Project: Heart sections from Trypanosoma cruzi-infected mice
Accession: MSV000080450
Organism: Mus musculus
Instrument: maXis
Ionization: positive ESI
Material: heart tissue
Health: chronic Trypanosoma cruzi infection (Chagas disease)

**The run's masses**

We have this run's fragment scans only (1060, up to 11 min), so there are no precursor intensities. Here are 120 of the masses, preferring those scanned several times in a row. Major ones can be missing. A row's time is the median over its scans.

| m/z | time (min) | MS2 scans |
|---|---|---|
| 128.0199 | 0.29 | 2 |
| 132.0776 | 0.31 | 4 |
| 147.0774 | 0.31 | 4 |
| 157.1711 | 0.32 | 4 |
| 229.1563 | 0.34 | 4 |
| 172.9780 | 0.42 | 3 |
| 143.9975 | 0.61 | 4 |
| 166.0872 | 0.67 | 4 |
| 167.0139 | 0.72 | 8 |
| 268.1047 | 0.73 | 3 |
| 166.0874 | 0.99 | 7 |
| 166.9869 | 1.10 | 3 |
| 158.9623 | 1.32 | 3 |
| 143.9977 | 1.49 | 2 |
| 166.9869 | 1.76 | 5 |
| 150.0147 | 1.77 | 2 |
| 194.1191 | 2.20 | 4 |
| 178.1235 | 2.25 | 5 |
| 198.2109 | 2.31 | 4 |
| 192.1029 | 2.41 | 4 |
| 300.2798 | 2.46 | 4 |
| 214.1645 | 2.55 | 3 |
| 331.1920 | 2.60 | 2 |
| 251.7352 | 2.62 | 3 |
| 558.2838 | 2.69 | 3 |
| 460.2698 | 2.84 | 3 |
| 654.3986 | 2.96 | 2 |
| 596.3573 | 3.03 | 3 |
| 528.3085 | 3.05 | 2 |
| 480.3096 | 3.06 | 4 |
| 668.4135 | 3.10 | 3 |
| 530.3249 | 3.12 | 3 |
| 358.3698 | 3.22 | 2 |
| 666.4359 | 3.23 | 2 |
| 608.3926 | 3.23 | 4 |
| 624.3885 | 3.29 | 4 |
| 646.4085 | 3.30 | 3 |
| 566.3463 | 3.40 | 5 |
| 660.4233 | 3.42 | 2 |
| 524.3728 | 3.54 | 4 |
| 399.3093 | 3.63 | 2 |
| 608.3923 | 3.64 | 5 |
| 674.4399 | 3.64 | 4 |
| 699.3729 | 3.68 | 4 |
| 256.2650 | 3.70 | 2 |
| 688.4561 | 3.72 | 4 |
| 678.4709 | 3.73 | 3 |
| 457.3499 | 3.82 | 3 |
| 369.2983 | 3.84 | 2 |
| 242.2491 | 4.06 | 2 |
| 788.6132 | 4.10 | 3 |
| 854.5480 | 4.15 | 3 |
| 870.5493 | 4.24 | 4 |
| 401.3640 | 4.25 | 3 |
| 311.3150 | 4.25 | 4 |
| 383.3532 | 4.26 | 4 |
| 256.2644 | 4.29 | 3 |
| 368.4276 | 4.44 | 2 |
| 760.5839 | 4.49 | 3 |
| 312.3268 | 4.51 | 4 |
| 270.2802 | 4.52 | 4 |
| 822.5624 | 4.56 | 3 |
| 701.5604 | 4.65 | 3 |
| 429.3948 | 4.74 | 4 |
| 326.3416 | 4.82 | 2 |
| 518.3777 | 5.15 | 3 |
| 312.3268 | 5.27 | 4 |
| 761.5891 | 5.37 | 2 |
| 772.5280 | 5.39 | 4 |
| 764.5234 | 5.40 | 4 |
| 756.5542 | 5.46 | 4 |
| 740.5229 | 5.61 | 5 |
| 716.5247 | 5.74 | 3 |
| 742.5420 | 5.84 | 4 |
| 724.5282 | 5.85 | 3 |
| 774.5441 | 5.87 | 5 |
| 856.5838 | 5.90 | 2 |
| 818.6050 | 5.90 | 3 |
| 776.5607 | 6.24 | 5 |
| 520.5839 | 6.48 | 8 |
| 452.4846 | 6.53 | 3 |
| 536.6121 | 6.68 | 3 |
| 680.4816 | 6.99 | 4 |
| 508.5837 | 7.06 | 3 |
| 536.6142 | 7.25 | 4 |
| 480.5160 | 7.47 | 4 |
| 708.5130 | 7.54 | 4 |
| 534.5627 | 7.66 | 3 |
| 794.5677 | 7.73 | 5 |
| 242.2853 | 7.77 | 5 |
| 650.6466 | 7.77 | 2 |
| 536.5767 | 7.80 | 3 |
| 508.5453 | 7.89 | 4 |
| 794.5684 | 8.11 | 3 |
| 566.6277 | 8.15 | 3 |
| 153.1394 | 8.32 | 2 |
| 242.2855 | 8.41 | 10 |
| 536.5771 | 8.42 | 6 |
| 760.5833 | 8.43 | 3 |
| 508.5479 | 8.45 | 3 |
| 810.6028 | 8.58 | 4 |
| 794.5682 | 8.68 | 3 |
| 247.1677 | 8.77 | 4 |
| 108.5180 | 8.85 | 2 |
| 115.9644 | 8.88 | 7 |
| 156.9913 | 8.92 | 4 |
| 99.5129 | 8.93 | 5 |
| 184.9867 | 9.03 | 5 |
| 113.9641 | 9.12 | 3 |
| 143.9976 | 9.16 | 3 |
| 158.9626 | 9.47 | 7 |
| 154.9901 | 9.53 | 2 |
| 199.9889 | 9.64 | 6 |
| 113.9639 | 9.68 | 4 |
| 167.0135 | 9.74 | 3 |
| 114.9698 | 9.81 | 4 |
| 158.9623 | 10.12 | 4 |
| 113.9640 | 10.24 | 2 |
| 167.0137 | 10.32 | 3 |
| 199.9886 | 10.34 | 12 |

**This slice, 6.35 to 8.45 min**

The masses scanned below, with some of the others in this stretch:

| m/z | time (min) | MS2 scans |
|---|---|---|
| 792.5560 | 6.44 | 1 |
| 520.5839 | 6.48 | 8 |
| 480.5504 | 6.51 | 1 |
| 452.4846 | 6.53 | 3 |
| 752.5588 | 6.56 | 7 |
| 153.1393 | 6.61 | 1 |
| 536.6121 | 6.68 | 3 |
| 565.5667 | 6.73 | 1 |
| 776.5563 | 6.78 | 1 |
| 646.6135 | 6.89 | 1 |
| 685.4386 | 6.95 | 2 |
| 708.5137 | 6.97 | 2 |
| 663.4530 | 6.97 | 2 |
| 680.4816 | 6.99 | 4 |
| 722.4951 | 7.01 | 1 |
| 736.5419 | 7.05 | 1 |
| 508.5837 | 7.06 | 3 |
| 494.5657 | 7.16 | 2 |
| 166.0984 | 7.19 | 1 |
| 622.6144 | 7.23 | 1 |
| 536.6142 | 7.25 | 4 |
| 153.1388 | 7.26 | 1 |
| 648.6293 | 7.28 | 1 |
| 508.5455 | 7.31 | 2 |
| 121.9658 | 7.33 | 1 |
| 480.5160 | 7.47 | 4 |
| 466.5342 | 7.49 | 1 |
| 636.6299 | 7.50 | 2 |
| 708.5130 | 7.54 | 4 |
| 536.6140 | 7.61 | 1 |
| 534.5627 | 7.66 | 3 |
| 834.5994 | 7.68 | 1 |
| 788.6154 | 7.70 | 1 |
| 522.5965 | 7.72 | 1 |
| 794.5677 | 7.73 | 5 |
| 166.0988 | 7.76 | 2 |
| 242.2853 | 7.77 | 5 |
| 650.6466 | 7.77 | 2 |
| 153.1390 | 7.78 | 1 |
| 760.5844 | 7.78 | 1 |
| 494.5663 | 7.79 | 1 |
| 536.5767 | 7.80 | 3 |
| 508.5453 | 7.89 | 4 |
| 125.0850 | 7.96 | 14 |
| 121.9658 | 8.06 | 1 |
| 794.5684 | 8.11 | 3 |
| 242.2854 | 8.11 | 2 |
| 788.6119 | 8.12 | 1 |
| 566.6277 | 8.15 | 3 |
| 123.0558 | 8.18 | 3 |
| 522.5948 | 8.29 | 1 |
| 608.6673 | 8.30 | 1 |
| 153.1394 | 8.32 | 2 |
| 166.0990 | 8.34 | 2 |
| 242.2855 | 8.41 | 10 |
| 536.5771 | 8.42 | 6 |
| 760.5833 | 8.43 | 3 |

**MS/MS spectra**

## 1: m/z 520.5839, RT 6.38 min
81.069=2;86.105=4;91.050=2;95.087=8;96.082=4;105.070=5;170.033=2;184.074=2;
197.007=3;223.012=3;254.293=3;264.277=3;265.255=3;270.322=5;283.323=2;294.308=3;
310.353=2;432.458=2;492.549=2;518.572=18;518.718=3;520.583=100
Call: Small ions: 105.070 C8H9+, 96.082 C6H10N+, 95.087 C7H11+.

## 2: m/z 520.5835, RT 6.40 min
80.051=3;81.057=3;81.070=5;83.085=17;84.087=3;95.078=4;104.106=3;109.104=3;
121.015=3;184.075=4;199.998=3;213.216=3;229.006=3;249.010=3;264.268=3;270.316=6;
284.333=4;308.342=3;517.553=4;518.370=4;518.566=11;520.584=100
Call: Ranked ion formulas (unconfirmed): C36H74N+, score 0.50. Assuming C36H74N+: assigned product ions: 284.333 C19H42N+, 270.316 C18H40N+, 83.085 C6H11+, 81.070 C6H9+.

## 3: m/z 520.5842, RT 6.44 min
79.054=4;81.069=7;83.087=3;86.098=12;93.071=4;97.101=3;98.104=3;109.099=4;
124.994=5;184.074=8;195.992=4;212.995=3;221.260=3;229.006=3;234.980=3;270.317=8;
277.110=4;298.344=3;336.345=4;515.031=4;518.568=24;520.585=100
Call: Ranked ion formulas (unconfirmed): C36H74N+, score 0.58. Assuming C36H74N+: assigned product ions: 298.344 C20H44N+, 270.317 C18H40N+, 97.101 C7H13+, 86.098 C5H12N+, 83.087 C6H11+, 81.069 C6H9+.

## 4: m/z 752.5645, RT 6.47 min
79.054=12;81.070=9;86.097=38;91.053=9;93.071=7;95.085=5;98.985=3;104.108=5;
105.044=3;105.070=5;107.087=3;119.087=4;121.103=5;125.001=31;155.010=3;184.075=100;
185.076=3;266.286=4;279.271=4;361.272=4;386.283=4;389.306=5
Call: Ion formula C43H79NO7P+; adduct and structure open. Likely class: Glycerophospholipids. This scan alone may not settle the call.
Assigned peaks:
79.054: C6H7+
81.070: C6H9+
86.097: C5H12N+
91.053: C7H7+
93.071: C7H9+
95.085: C7H11+
104.108: C5H14NO+
105.070: C8H9+
121.103: C9H13+
361.272: C23H37O3+
389.306: C25H41O3+

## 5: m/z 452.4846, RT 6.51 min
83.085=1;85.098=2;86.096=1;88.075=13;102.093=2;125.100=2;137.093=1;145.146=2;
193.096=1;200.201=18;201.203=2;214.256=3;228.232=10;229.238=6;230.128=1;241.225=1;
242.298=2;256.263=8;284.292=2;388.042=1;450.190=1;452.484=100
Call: Tentative composition C30H62NO+.
Assigned peaks:
83.085: C6H11+
86.096: C5H12N+
88.075: C4H10NO+
102.093: C5H12NO+
200.201: C12H26NO+
228.232: C14H30NO+
256.263: C16H34NO+
284.292: C18H38NO+
452.484: precursor
Ranked candidates for C30H61NO [M+H]+:
N-octadecyldodecanamide, CCCCCCCCCCCCCCCCCCNC(=O)CCCCCCCCCCC (0.38)
N-tetradecylhexadecanamide, CCCCCCCCCCCCCCCC(=O)NCCCCCCCCCCCCCC (0.10)
N-hexadecyltetradecanamide, CCCCCCCCCCCCCCCCNC(=O)CCCCCCCCCCCCC (0.03)
other (0.49)

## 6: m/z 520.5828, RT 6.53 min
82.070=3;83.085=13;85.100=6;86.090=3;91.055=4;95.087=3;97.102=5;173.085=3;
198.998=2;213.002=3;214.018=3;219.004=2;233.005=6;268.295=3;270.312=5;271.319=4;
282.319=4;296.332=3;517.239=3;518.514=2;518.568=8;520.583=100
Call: Small ions: 97.102 C7H13+, 95.087 C7H11+, 85.100 C6H13+, 83.085 C6H11+. Ranked ion formulas (unconfirmed): C36H74N+, score 0.49.

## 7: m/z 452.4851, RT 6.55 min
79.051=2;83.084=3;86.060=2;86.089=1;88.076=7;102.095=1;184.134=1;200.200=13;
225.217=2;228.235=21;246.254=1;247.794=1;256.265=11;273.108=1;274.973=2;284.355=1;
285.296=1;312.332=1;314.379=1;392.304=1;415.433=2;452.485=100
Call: Ion C30H62NO+, likely [M+H]+ of C30H61NO; structure open. This scan alone may not settle the call.
Assigned peaks:
83.084: C6H11+
86.060: C4H8NO+
88.076: C4H10NO+
200.200: C12H26NO+
256.265: C16H34NO+
452.485: precursor

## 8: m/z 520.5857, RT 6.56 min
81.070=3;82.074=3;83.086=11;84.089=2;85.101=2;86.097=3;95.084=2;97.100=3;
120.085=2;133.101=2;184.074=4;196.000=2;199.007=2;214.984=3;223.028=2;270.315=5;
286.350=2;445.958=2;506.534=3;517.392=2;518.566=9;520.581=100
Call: Small ions: 97.100 C7H13+, 86.097 C5H12N+, 85.101 C6H13+, 83.086 C6H11+. Ranked ion formulas (unconfirmed): C36H74N+, score 0.18.

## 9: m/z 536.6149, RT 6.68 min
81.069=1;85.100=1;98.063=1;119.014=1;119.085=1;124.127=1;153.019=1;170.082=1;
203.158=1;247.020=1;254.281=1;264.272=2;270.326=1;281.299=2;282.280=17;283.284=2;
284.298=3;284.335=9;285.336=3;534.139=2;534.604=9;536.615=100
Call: Tentative composition C37H78N+. This scan alone may not settle the call.

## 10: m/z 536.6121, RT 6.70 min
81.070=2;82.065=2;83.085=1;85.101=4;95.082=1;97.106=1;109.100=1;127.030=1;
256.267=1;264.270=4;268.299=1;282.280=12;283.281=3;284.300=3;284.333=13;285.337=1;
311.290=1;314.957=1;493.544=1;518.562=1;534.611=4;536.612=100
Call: Tentative composition C37H78N+.

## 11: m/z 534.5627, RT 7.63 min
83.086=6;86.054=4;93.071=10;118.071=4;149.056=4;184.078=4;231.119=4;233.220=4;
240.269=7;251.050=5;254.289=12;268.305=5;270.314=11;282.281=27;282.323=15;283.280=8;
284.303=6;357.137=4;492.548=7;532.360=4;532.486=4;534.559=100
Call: Tentative composition C36H72NO+.

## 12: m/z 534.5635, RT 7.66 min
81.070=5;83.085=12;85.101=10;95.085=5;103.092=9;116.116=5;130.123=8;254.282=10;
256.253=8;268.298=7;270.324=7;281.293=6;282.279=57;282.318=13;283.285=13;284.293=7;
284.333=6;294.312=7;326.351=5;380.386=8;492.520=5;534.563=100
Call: Tentative composition C36H72NO+. This scan alone may not settle the call.
Assigned peaks:
81.070: C6H9+
83.085: C6H11+
85.101: C6H13+
95.085: C7H11+
130.123: C7H16NO+
254.282: C17H36N+
268.298: C18H38N+
282.279: C18H36NO+
282.318: C19H40N+
284.293: C18H38NO+
284.333: C19H42N+
380.386: C25H50NO+
534.563: precursor
Ranked candidates:
N-octadecyloctadec-9-enamide, CCCCCCCCC=CCCCCCCCC(=O)NCCCCCCCCCCCCCCCCCC as [M+H]+ (0.21)
12-hydroxy-N-octadecyloctadecanamide, CCCCCCCCCCCCCCCCCCNC(=O)CCCCCCCCCCC(O)CCCCCC as [M+H-H2O]+ (0.08)
N-[(Z)-octadec-9-enyl]octadecanamide, CCCCCCCCC=CCCCCCCCCNC(=O)CCCCCCCCCCCCCCCCC as [M+H]+ (0.05)
other (0.66)

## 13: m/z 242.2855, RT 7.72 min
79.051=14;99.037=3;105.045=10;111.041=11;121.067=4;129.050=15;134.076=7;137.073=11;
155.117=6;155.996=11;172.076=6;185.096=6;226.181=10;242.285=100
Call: Ion formula C16H36N+; adduct and structure open. This scan alone may not settle the call.

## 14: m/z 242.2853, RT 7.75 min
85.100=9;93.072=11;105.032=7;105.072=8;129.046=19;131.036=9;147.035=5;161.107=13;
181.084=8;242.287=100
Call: Tentative composition C16H36N+.

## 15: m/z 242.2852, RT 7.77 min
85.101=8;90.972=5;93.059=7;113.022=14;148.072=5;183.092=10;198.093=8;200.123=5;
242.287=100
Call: Tentative composition C16H36N+. This scan alone may not settle the call.

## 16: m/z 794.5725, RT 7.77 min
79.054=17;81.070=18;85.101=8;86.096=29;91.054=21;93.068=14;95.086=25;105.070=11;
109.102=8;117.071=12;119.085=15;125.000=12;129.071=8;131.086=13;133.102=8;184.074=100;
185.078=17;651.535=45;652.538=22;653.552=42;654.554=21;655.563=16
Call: Tentative composition C45H81NO8P+. Likely class: Glycerophospholipids.
Assigned peaks:
79.054: C6H7+
81.070: C6H9+
85.101: C6H13+
86.096: C5H12N+
91.054: C7H7+
93.068: C7H9+
95.086: C7H11+
105.070: C8H9+
109.102: C8H13+
117.071: C9H9+
119.085: C9H11+
129.071: C10H9+
131.086: C10H11+
133.102: C10H13+
653.552: C43H73O4+
654.554: C39H77NO4P+

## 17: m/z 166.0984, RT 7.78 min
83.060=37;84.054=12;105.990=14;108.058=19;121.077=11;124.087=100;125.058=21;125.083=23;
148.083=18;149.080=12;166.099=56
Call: Tentative composition C8H12N3O+. This scan alone may not settle the call.
Assigned peaks:
83.060: C4H7N2+ loss of C4H5NO
84.054: C3H6N3+ loss of C5H6O
121.077: C7H9N2+ loss of CH3NO
124.087: C6H10N3+ loss of C2H2O
166.099: precursor

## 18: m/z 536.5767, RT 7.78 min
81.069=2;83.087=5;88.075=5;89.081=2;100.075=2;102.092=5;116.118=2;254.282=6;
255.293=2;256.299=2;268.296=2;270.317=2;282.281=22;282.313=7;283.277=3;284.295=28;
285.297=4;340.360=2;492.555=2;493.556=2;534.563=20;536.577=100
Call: Tentatively N-octadecyloctadecanamide, CCCCCCCCCCCCCCCCCCNC(=O)CCCCCCCCCCCCCCCCC or a related isomer (C36H73NO, [M+H]+). Likely class: Fatty Acyls.
Assigned peaks:
81.069: C6H9+
83.087: C6H11+
88.075: C4H10NO+
100.075: C5H10NO+
102.092: C5H12NO+
254.282: C17H36N+
256.299: C17H38N+
270.317: C18H40N+
282.281: C18H36NO+
282.313: C19H40N+
284.295: C18H38NO+
340.360: C22H46NO+
492.555: C34H70N+ loss of C2H4O
536.577: precursor

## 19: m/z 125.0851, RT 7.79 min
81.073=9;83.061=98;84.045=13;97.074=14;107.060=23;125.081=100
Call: Small ions: 84.045 C4H6NO+.

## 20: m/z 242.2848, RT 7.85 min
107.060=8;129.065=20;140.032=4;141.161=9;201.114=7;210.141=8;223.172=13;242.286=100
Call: Tentative composition C16H36N+.

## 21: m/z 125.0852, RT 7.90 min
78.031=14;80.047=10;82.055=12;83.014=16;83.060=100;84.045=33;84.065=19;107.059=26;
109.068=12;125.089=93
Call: Small ions: 84.045 C4H6NO+. Commonly read as 84.045 (glutamate or glutamine fragment), though other structures fit.

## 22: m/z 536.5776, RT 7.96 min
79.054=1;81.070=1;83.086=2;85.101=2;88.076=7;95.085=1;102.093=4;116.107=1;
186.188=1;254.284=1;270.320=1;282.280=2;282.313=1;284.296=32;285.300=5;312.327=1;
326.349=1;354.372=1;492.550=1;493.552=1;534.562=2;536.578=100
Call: Tentatively N-octadecyloctadecanamide, CCCCCCCCCCCCCCCCCCNC(=O)CCCCCCCCCCCCCCCCC or a related isomer (C36H73NO, [M+H]+). Likely class: Fatty Acyls.
Assigned peaks:
83.086: C6H11+
85.101: C6H13+
88.076: C4H10NO+
102.093: C5H12NO+
116.107: C6H14NO+
282.280: C18H36NO+
284.296: C18H38NO+
536.578: precursor

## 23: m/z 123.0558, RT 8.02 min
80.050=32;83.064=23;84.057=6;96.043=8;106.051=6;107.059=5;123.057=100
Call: [M+H]+ of C6H6N2O, probably Nicotinamide, NC(=O)c1cccnc1. Likely class: Pyridines and derivatives. This scan alone may not settle the call.
Assigned peaks:
80.050: C5H6N+ loss of HNCO
96.043: C5H6NO+ loss of HCN
123.057: precursor
Ranked candidates for C6H6N2O [M+H]+:
Nicotinamide, NC(=O)c1cccnc1 (0.77)
other (0.23)

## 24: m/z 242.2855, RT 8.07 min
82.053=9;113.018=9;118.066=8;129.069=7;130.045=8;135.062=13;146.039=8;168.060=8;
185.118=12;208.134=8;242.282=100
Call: Tentative composition C16H36N+. This scan alone may not settle the call.

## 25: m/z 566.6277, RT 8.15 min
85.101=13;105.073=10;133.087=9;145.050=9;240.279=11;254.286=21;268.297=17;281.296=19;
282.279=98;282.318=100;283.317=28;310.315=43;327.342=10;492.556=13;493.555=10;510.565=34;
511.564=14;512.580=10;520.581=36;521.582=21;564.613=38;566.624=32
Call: Tentative composition C38H80NO+. This scan alone may not settle the call.

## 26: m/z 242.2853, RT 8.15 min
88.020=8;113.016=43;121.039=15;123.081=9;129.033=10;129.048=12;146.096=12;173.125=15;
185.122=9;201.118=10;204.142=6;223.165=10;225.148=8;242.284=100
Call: Tentative composition C16H36N+. This scan alone may not settle the call. Much of the strong signal is not assigned to this ion.

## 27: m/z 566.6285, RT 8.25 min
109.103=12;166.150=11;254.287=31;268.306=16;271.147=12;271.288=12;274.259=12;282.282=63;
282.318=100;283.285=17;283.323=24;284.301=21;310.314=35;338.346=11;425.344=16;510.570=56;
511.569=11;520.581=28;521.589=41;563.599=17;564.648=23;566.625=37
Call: Tentative composition C38H80NO+. This scan alone may not settle the call.

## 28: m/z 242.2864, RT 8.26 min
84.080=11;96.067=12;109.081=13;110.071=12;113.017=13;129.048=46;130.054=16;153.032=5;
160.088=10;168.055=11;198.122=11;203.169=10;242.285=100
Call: Tentative composition C16H36N+. This scan alone may not settle the call. Much of the strong signal is not assigned to this ion.

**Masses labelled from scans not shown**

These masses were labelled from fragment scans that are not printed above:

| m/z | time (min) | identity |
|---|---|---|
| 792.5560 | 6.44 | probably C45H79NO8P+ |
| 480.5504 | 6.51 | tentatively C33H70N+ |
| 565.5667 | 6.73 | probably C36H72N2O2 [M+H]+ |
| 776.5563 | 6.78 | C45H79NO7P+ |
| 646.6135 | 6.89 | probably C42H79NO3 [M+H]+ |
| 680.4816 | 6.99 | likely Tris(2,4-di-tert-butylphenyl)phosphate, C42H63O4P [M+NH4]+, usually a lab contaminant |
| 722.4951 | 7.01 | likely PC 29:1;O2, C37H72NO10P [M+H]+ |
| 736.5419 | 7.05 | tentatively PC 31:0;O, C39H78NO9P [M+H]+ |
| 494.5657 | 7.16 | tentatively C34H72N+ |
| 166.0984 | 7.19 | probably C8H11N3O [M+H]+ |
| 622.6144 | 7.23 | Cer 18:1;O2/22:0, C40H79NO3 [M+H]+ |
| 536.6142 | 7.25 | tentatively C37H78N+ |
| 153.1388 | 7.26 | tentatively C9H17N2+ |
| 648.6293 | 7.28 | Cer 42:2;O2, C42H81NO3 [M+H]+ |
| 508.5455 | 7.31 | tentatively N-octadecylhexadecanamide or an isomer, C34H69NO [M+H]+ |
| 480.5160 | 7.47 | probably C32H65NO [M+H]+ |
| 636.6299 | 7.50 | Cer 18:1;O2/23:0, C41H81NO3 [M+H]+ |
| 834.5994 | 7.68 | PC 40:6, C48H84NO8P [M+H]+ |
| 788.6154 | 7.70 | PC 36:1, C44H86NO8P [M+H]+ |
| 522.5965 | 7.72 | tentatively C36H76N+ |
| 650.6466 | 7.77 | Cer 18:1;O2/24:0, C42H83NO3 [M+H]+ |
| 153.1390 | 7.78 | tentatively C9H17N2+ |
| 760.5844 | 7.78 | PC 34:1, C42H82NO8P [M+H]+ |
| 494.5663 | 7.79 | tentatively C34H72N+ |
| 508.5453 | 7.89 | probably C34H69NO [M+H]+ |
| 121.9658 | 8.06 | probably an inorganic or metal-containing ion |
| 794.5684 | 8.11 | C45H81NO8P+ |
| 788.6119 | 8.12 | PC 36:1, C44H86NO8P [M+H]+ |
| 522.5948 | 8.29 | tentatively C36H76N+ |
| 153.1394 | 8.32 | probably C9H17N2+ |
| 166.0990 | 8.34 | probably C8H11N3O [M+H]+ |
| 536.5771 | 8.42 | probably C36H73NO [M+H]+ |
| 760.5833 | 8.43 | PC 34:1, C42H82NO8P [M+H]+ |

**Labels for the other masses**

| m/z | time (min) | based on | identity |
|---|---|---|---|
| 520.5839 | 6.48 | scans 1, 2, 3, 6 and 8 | no label |
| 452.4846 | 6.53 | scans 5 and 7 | probably C30H61NO [M+H]+ |
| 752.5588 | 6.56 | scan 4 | probably C43H79NO7P+ |
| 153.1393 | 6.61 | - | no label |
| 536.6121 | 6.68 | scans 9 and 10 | tentatively C37H78N+ |
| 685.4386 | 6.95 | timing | probably [M+Na]+ of the molecule that gives 680.4816 (likely Tris(2,4-di-tert-butylphenyl)phosphate), usually a lab contaminant |
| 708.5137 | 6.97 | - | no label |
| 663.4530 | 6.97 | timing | probably [M+H]+ of the molecule that gives 680.4816 (likely Tris(2,4-di-tert-butylphenyl)phosphate), usually a lab contaminant |
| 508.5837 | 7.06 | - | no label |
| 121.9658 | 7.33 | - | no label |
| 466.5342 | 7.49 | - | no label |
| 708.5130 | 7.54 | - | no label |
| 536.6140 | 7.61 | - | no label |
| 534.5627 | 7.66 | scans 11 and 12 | tentatively C36H72NO+ |
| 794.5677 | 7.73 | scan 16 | tentatively C45H81NO8P+ |
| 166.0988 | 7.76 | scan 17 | tentatively C8H12N3O+ |
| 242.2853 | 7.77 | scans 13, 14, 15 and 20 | probably C16H36N+ |
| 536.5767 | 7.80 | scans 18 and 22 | tentatively N-octadecyloctadecanamide or an isomer, C36H73NO [M+H]+, usually a lab contaminant |
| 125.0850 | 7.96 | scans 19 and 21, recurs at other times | no label (perhaps background, or a peak's tail) |
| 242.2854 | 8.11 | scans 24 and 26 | tentatively C16H36N+ |
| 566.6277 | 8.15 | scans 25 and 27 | tentatively C38H80NO+ |
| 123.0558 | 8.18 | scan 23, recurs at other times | likely Nicotinamide, C6H6N2O [M+H]+ (perhaps background, or a peak's tail) |
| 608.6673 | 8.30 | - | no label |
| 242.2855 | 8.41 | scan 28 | tentatively C16H36N+ (the spectrum may be mixed) |

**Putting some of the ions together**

- At 6.99 min, 3 masses probably come from one molecule, likely Tris(2,4-di-tert-butylphenyl)phosphate (C42H63O4P), usually a lab contaminant: 680.4816 [M+NH4]+, 663.4530 [M+H]+ and 685.4386 [M+Na]+.